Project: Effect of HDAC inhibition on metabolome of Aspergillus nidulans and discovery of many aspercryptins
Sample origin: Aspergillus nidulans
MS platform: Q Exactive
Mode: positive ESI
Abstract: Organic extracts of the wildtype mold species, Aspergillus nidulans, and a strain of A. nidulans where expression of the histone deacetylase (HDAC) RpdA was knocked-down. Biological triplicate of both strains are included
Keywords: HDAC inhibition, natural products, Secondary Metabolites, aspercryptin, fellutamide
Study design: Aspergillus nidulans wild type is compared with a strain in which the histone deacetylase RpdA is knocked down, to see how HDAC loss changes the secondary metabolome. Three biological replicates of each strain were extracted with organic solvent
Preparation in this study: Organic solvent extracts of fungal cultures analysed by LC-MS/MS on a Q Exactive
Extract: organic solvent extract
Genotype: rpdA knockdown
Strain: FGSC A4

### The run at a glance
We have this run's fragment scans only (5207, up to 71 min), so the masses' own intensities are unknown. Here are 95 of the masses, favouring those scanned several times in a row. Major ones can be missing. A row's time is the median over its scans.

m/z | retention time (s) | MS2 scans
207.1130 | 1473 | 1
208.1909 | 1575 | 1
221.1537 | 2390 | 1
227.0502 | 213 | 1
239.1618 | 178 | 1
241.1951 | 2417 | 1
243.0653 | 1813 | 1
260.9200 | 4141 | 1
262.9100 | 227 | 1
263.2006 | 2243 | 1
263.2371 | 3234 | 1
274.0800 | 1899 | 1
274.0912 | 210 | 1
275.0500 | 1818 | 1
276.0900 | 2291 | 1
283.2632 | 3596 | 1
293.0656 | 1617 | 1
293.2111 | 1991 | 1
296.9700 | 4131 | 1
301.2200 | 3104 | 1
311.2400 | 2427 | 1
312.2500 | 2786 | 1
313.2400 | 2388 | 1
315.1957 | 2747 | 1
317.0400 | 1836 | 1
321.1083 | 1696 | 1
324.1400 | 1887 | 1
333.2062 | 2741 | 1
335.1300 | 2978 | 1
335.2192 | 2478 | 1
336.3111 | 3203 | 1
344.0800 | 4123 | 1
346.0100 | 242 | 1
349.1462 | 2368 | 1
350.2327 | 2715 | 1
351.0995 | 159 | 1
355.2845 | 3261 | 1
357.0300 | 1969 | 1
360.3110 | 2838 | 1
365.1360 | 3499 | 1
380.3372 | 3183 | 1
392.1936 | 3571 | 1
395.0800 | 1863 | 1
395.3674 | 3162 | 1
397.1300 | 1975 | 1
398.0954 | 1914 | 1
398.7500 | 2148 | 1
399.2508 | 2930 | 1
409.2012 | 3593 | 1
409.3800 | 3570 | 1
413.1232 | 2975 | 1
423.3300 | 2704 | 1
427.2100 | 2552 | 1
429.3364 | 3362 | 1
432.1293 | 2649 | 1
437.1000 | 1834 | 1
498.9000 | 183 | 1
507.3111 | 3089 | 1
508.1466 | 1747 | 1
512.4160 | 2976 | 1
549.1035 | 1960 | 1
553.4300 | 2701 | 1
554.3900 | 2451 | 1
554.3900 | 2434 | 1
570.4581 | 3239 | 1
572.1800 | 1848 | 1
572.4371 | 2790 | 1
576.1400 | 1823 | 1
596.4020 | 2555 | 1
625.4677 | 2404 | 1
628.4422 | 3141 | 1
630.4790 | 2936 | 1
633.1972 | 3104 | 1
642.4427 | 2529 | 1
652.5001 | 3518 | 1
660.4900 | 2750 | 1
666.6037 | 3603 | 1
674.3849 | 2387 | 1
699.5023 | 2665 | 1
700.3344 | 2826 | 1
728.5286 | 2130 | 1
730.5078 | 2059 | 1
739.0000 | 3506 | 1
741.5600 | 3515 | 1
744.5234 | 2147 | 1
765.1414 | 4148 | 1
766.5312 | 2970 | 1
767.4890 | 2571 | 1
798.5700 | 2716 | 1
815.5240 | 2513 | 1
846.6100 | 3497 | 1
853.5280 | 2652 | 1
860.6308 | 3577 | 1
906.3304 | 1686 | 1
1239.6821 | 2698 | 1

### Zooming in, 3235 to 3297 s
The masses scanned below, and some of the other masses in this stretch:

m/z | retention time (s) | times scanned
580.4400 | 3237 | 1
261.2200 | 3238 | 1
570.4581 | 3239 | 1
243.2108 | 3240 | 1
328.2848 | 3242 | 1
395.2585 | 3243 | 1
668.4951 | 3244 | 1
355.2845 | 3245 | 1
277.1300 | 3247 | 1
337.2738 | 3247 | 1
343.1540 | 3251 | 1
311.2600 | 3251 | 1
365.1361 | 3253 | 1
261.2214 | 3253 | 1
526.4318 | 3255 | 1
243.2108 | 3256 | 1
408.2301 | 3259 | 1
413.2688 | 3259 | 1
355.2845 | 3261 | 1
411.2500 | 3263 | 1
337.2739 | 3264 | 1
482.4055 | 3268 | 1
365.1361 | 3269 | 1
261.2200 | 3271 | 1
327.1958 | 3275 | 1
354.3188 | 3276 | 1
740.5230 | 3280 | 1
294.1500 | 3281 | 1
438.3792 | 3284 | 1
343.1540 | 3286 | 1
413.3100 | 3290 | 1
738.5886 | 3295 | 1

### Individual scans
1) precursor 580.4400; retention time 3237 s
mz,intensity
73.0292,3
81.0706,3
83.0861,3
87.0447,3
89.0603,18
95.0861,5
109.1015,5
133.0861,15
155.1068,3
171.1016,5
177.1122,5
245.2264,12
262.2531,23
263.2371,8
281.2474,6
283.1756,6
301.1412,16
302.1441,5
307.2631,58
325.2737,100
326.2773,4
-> Ion formula C30H62NO9+; adduct and structure open. Confidence 0.94.
Assigned peaks: 307.2631 = C20H35O2+; 283.1756 = C12H27O7+; 281.2474 = C18H33O2+; 263.2371 = C18H31O+; 262.2531 = C18H32N+; 245.2264 = C18H29+; 177.1122 = C8H17O4+; 171.1016 = C9H15O3+; 133.0861 = C6H13O3+; 109.1015 = C8H13+; 95.0861 = C7H11+; 89.0603 = C4H9O2+

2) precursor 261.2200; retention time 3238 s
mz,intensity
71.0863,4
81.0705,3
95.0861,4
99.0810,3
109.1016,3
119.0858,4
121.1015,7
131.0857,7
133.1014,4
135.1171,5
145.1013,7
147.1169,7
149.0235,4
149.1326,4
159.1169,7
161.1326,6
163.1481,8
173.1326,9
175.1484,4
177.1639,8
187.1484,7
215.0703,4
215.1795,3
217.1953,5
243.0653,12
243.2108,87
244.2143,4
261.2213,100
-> Ion formula C18H29O+; adduct and structure open. Confidence 1.00.
Assigned peaks: 261.2213 = precursor; 243.2108 = C18H27+; 217.1953 = C16H25+; 187.1484 = C14H19+; 177.1639 = C13H21+; 175.1484 = C13H19+; 173.1326 = C13H17+; 163.1481 = C12H19+; 161.1326 = C12H17+; 159.1169 = C12H15+; 149.1326 = C11H17+; 147.1169 = C11H15+; 145.1013 = C11H13+; 135.1171 = C10H15+; 133.1014 = C10H13+; 131.0857 = C10H11+; 121.1015 = C9H13+; 119.0858 = C9H11+; 95.0861 = C7H11+; 71.0863 = C5H11+

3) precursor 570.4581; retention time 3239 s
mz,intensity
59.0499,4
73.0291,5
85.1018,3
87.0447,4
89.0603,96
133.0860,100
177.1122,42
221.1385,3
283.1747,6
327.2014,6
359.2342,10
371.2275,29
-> Likely formula C29H60O9 ([M+NH4]+, ion C29H64NO9+). Confidence 0.95. Class: Organooxygen compounds.
Chance of each structure for C29H60O9 [M+NH4]+: 26% CCCCCCCCCCCC(C)OCCOCCOCCOCCOCCOCCOCCOCCO; 14% CCCCCCCCCCCCCOCCOCCOCCOCCOCCOCCOCCOCCO; 4% CCCCCCCCCCC(CC)OCCOCCOCCOCCOCCOCCOCCOCCO (in silico); 3% CCCCCCC(CCCCCC)OCCOCCOCCOCCOCCOCCOCCOCCO (in silico); 53% other
Assigned peaks: 371.2275 = C16H35O9+; 327.2014 = C14H31O8+; 283.1747 = C12H27O7+; 177.1122 = C8H17O4+; 133.0860 = C6H13O3+; 89.0603 = C4H9O2+; 73.0291 = C3H5O2+

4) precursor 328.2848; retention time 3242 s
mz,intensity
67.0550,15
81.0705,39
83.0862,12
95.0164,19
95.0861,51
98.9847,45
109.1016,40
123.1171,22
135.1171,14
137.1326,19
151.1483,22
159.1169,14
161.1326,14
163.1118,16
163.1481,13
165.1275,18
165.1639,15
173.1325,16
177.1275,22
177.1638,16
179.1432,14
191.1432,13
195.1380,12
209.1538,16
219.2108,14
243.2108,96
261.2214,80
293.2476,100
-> Likely formula C19H34O3 ([M+NH4]+, ion C19H38NO3+). Confidence 0.94. Class: Fatty Acyls.
Assigned peaks: 293.2476 = C19H33O2+; 261.2214 = C18H29O+; 243.2108 = C18H27+; 219.2108 = C16H27+; 179.1432 = C12H19O+; 177.1638 = C13H21+; 177.1275 = C12H17O+; 173.1325 = C13H17+; 165.1639 = C12H21+; 165.1275 = C11H17O+; 163.1481 = C12H19+; 163.1118 = C11H15O+; 161.1326 = C12H17+; 159.1169 = C12H15+; 151.1483 = C11H19+; 137.1326 = C10H17+; 135.1171 = C10H15+; 123.1171 = C9H15+; 109.1016 = C8H13+; 95.0861 = C7H11+; 83.0862 = C6H11+; 81.0705 = C6H9+; 67.0550 = C5H7+

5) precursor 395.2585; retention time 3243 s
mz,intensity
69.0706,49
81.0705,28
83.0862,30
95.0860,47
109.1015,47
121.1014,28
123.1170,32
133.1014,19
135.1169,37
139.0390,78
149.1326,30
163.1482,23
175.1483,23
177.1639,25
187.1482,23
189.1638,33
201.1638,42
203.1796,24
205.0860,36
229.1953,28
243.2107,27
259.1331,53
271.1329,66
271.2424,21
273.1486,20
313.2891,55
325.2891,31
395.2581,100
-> Tentative composition C26H35O3+. Confidence 0.65.
Assigned peaks: 395.2581 = precursor; 273.1486 = C17H21O3+; 271.2424 = C20H31+; 271.1329 = C17H19O3+; 259.1331 = C16H19O3+; 243.2107 = C18H27+; 229.1953 = C17H25+; 205.0860 = C12H13O3+; 203.1796 = C15H23+; 201.1638 = C15H21+; 189.1638 = C14H21+; 187.1482 = C14H19+; 177.1639 = C13H21+; 175.1483 = C13H19+; 163.1482 = C12H19+; 149.1326 = C11H17+; 139.0390 = C7H7O3+; 135.1169 = C10H15+; 133.1014 = C10H13+; 123.1170 = C9H15+; 121.1014 = C9H13+; 109.1015 = C8H13+; 95.0860 = C7H11+; 83.0862 = C6H11+; 81.0705 = C6H9+; 69.0706 = C5H9+

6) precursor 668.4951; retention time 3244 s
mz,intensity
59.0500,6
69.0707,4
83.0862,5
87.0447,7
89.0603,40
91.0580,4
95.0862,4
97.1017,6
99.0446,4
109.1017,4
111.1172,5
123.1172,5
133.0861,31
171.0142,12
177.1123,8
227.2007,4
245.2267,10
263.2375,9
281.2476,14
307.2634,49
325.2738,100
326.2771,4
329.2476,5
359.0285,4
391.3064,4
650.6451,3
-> Likely formula C34H66O11 ([M+NH4]+, ion C34H70NO11+). Confidence 0.88.
Assigned peaks: 329.2476 = C22H33O2+; 325.2738 = C20H37O3+; 307.2634 = C20H35O2+; 281.2476 = C18H33O2+; 263.2375 = C18H31O+; 245.2267 = C18H29+; 177.1123 = C8H17O4+; 133.0861 = C6H13O3+; 123.1172 = C9H15+; 111.1172 = C8H15+; 99.0446 = C5H7O2+; 97.1017 = C7H13+; 95.0862 = C7H11+; 89.0603 = C4H9O2+; 87.0447 = C4H7O2+; 83.0862 = C6H11+; 69.0707 = C5H9+; 59.0500 = C3H7O+

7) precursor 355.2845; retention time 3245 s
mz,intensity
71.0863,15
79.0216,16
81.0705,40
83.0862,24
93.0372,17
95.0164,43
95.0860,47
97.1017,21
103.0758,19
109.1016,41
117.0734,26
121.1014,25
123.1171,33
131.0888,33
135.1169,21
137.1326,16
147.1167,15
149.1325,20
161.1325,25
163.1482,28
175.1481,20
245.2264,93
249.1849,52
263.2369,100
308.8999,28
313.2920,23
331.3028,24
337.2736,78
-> [M+H]+ of C21H38O4. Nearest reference: MG 18:2; the fit is partial. Compound class: monoacylglycerol.
Assigned peaks: 337.2736 = C21H37O3+; 263.2369 = C18H31O+; 245.2264 = C18H29+; 175.1481 = C13H19+; 163.1482 = C12H19+; 161.1325 = C12H17+; 149.1325 = C11H17+; 147.1167 = C11H15+; 137.1326 = C10H17+; 135.1169 = C10H15+; 123.1171 = C9H15+; 121.1014 = C9H13+; 109.1016 = C8H13+; 97.1017 = C7H13+; 95.0860 = C7H11+; 83.0862 = C6H11+; 81.0705 = C6H9+

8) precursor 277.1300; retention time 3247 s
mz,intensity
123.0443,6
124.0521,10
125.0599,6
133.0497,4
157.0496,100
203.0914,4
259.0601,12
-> [M+H]+ of C12H20O7; a weak lead is Triethyl citrate, CCOC(=O)CC(O)(CC(=O)OCC)C(=O)OCC or something close to it. Confidence 0.58.
Assigned peaks: 157.0496 = C7H9O4+; 125.0599 = C7H9O2+; 124.0521 = C7H8O2+•; 123.0443 = C7H7O2+

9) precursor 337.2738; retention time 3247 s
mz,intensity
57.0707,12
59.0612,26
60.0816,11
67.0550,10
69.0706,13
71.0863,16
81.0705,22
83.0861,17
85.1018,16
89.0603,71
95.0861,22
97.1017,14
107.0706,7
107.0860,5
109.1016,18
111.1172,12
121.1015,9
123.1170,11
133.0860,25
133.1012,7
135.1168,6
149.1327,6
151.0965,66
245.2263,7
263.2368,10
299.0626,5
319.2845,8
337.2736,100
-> Appears at about the same time as scan 7, and the two masses fit one molecule, C21H38O4, as [M+H]+ there and [M+H-H2O]+ here. The ion is then C21H37O3+.
Assigned peaks: 337.2736 = precursor; 263.2368 = C18H31O+; 245.2263 = C18H29+; 149.1327 = C11H17+; 135.1168 = C10H15+; 133.1012 = C10H13+; 123.1170 = C9H15+; 121.1015 = C9H13+; 111.1172 = C8H15+; 109.1016 = C8H13+; 107.0860 = C8H11+; 107.0706 = C4H11O3+; 97.1017 = C7H13+; 95.0861 = C7H11+; 85.1018 = C6H13+; 83.0861 = C6H11+; 81.0705 = C6H9+; 71.0863 = C5H11+; 69.0706 = C5H9+; 67.0550 = C5H7+; 57.0707 = C4H9+

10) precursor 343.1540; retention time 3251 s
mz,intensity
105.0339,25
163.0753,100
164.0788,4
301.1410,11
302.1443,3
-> [M+H]+ of C20H22O5; best candidate, uncertain: Di(propylene glycol) dibenzoate, CC(COCC(C)OC(=O)c1ccccc1)OC(=O)c1ccccc1. Confidence 0.54. Class: Benzene and substituted derivatives.
Chance of each structure for C20H22O5 [M+H]+: 54% Di(propylene glycol) dibenzoate, CC(COCC(C)OC(=O)c1ccccc1)OC(=O)c1ccccc1; 9% 2-(2-benzoyloxypropoxy)propyl benzoate, CC(COC(=O)c1ccccc1)OCC(C)OC(=O)c1ccccc1; 8% 3-(3-benzoyloxypropoxy)propyl benzoate, O=C(OCCCOCCCOC(=O)c1ccccc1)c1ccccc1; 8% 2-(1-benzoyloxypropan-2-yloxy)propyl benzoate, CC(COC(=O)c1ccccc1)OC(C)COC(=O)c1ccccc1; 21% other
Assigned peaks: 163.0753 = C10H11O2+; 105.0339 = C7H5O+

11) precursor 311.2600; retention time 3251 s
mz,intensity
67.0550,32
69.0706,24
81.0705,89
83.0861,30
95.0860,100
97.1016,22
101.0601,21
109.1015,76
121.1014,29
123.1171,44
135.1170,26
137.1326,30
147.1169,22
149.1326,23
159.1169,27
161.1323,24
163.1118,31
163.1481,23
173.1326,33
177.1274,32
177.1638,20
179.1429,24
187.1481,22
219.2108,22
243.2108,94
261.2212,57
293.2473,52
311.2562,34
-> Ion formula C19H35O3+; adduct and structure open. Confidence 1.00.
Assigned peaks: 311.2562 = precursor; 293.2473 = C19H33O2+; 261.2212 = C18H29O+; 243.2108 = C18H27+; 219.2108 = C16H27+; 179.1429 = C12H19O+; 177.1638 = C13H21+; 163.1481 = C12H19+; 163.1118 = C11H15O+; 161.1323 = C12H17+; 159.1169 = C12H15+; 149.1326 = C11H17+; 147.1169 = C11H15+; 137.1326 = C10H17+; 135.1170 = C10H15+; 123.1171 = C9H15+; 121.1014 = C9H13+; 109.1015 = C8H13+; 101.0601 = C5H9O2+; 97.1016 = C7H13+; 95.0860 = C7H11+; 83.0861 = C6H11+; 81.0705 = C6H9+; 69.0706 = C5H9+; 67.0550 = C5H7+

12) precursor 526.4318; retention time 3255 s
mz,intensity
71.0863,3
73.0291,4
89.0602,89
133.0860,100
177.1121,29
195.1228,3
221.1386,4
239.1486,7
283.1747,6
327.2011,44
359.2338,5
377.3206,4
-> Likely formula C27H56O8 ([M+NH4]+, ion C27H60NO8+). Confidence 0.99. Class: Organooxygen compounds.
Chance of each structure for C27H56O8 [M+NH4]+: 19% CCCCCCCCCCCCCOCCOCCOCCOCCOCCOCCOCCO; 10% CCCCCCCCCCCC(C)OCCOCCOCCOCCOCCOCCOCCO (in silico); 71% other
Assigned peaks: 327.2011 = C14H31O8+; 283.1747 = C12H27O7+; 239.1486 = C10H23O6+; 73.0291 = C3H5O2+

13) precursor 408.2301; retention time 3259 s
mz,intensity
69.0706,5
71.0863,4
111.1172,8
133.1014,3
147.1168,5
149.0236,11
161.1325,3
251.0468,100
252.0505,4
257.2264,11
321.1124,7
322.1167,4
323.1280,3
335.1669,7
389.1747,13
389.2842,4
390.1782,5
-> Low-mass fragments fit 147.1168 C11H15+, 111.1172 C8H15+. Ranked ion formulas (unconfirmed): C22H35NO4P+, score 0.14. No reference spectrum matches.

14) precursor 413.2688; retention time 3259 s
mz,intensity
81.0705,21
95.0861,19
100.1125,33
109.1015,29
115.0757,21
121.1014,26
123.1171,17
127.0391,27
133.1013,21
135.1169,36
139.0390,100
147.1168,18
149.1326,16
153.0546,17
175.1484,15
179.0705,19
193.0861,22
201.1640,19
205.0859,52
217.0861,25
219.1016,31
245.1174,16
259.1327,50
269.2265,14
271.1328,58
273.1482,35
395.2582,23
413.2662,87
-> Neutral losses: H2O to 395.2582. Low-mass fragments fit 149.1326 C11H17+, 147.1168 C11H15+, 135.1169 C10H15+, 133.1013 C10H13+, 123.1171 C9H15+, 121.1014 C9H13+, 109.1015 C8H13+, 100.1125 C6H14N+, 95.0861 C7H11+, 81.0705 C6H9+. Formula: undetermined. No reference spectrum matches.

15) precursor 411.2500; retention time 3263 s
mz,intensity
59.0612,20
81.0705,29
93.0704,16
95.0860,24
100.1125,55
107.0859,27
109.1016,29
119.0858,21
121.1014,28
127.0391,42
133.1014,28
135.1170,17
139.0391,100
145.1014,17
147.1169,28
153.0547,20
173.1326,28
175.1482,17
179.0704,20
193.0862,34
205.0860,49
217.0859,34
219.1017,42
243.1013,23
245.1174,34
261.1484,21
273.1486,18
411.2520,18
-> Reads as metal adduct ion. Confidence 0.54.

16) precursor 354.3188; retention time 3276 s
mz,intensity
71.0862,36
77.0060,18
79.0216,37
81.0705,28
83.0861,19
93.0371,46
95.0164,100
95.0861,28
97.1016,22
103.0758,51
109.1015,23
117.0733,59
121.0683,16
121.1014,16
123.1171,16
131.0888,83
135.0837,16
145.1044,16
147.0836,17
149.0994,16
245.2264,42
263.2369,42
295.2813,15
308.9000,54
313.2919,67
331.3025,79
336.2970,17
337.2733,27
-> Low-mass fragments fit 123.1171 C9H15+, 121.1014 C9H13+, 109.1015 C8H13+, 103.0758 C5H11O2+, 97.1016 C7H13+, 95.0861 C7H11+, 83.0861 C6H11+, 81.0705 C6H9+, 71.0862 C5H11+. Formula: undetermined. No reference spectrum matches.

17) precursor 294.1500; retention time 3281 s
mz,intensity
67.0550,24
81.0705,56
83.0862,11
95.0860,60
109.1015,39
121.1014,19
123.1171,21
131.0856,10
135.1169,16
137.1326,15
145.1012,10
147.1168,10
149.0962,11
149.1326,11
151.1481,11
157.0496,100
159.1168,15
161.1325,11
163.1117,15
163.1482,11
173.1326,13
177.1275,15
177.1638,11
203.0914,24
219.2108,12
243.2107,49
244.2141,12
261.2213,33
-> Low-mass fragments fit 173.1326 C13H17+, 161.1325 C12H17+, 159.1168 C12H15+, 147.1168 C11H15+, 145.1012 C11H13+, 137.1326 C10H17+, 135.1169 C10H15+, 131.0856 C10H11+, 123.1171 C9H15+, 121.1014 C9H13+, 109.1015 C8H13+, 95.0860 C7H11+, 83.0862 C6H11+, 81.0705 C6H9+, 67.0550 C5H7+. Formula: undetermined. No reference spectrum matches.

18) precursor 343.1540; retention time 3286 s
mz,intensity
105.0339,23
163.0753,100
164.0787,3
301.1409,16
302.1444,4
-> [M+H]+ of C20H22O5; best candidate, uncertain: Di(propylene glycol) dibenzoate, CC(COCC(C)OC(=O)c1ccccc1)OC(=O)c1ccccc1. Confidence 0.54.
Chance of each structure for C20H22O5 [M+H]+: 54% Di(propylene glycol) dibenzoate, CC(COCC(C)OC(=O)c1ccccc1)OC(=O)c1ccccc1; 9% 2-(2-benzoyloxypropoxy)propyl benzoate, CC(COC(=O)c1ccccc1)OCC(C)OC(=O)c1ccccc1; 8% 3-(3-benzoyloxypropoxy)propyl benzoate, O=C(OCCCOCCCOC(=O)c1ccccc1)c1ccccc1; 8% 2-(1-benzoyloxypropan-2-yloxy)propyl benzoate, CC(COC(=O)c1ccccc1)OC(C)COC(=O)c1ccccc1; 21% other
Assigned peaks: 163.0753 = C10H11O2+; 105.0339 = C7H5O+

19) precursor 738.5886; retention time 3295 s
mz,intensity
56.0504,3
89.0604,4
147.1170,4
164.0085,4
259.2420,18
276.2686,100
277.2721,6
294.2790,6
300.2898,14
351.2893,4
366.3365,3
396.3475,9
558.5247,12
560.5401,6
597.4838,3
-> Likely formula C43H79NO8 ([M+H]+, ion C43H80NO8+). Confidence 0.96.
Assigned peaks: 560.5401 = C37H70NO2+; 558.5247 = C37H68NO2+; 396.3475 = C24H46NO3+; 300.2898 = C18H38NO2+; 294.2790 = C19H36NO+; 276.2686 = C19H34N+; 259.2420 = C19H31+

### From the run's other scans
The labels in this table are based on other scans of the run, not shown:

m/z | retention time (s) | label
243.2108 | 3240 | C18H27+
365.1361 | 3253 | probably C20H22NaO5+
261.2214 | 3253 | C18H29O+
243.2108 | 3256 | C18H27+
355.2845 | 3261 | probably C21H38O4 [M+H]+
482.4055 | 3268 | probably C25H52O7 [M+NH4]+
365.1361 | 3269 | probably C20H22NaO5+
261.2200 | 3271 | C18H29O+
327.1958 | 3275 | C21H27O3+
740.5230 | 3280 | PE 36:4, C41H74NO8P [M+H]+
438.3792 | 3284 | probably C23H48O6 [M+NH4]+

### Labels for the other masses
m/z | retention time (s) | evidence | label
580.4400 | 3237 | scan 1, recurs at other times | C30H62NO9+ (perhaps background, or a peak's tail)
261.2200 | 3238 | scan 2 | C18H29O+
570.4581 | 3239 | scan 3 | probably C29H60O9 [M+NH4]+
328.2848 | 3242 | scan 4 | probably C19H34O3 [M+NH4]+
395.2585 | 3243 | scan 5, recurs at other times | tentatively C26H35O3+ (perhaps background, or a peak's tail)
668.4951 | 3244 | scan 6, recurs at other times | probably C34H66O11 [M+NH4]+ (perhaps background, or a peak's tail)
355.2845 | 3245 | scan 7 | tentatively MG 18:2 or an isomer, C21H38O4 [M+H]+
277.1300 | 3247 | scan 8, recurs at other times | tentatively Triethyl citrate or an isomer, C12H20O7 [M+H]+, usually a lab contaminant (perhaps background, or a peak's tail)
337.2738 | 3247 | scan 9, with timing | probably [M+H-H2O]+ of the molecule that gives 355.2845 (tentatively MG 18:2 or an isomer)
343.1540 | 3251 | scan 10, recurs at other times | tentatively Di(propylene glycol) dibenzoate, C20H22O5 [M+H]+, usually a lab contaminant (perhaps background, or a peak's tail)
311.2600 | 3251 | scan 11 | C19H35O3+
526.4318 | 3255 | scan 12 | probably C27H56O8 [M+NH4]+
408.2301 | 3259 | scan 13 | unlabelled
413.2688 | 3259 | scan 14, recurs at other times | unlabelled (perhaps background, or a peak's tail)
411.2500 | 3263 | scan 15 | probably a metal adduct ion
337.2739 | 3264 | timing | probably [M+H-H2O]+ of the molecule that gives 355.2845 (C21H38O4)
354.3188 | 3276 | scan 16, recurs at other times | unlabelled (perhaps background, or a peak's tail)
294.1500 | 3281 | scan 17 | unlabelled
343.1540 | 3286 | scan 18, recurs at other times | tentatively Di(propylene glycol) dibenzoate, C20H22O5 [M+H]+, usually a lab contaminant (perhaps background, or a peak's tail)
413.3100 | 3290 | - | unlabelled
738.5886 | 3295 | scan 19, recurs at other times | probably C43H79NO8 [M+H]+ (perhaps background, or a peak's tail)

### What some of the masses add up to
- At 3245 s, 2 masses probably come from one molecule, tentatively MG 18:2 or an isomer (C21H38O4): 355.2845 [M+H]+ and 337.2738 [M+H-H2O]+.
- At 3261 s, 2 masses probably come from one molecule, C21H38O4: 355.2845 [M+H]+ and 337.2739 [M+H-H2O]+.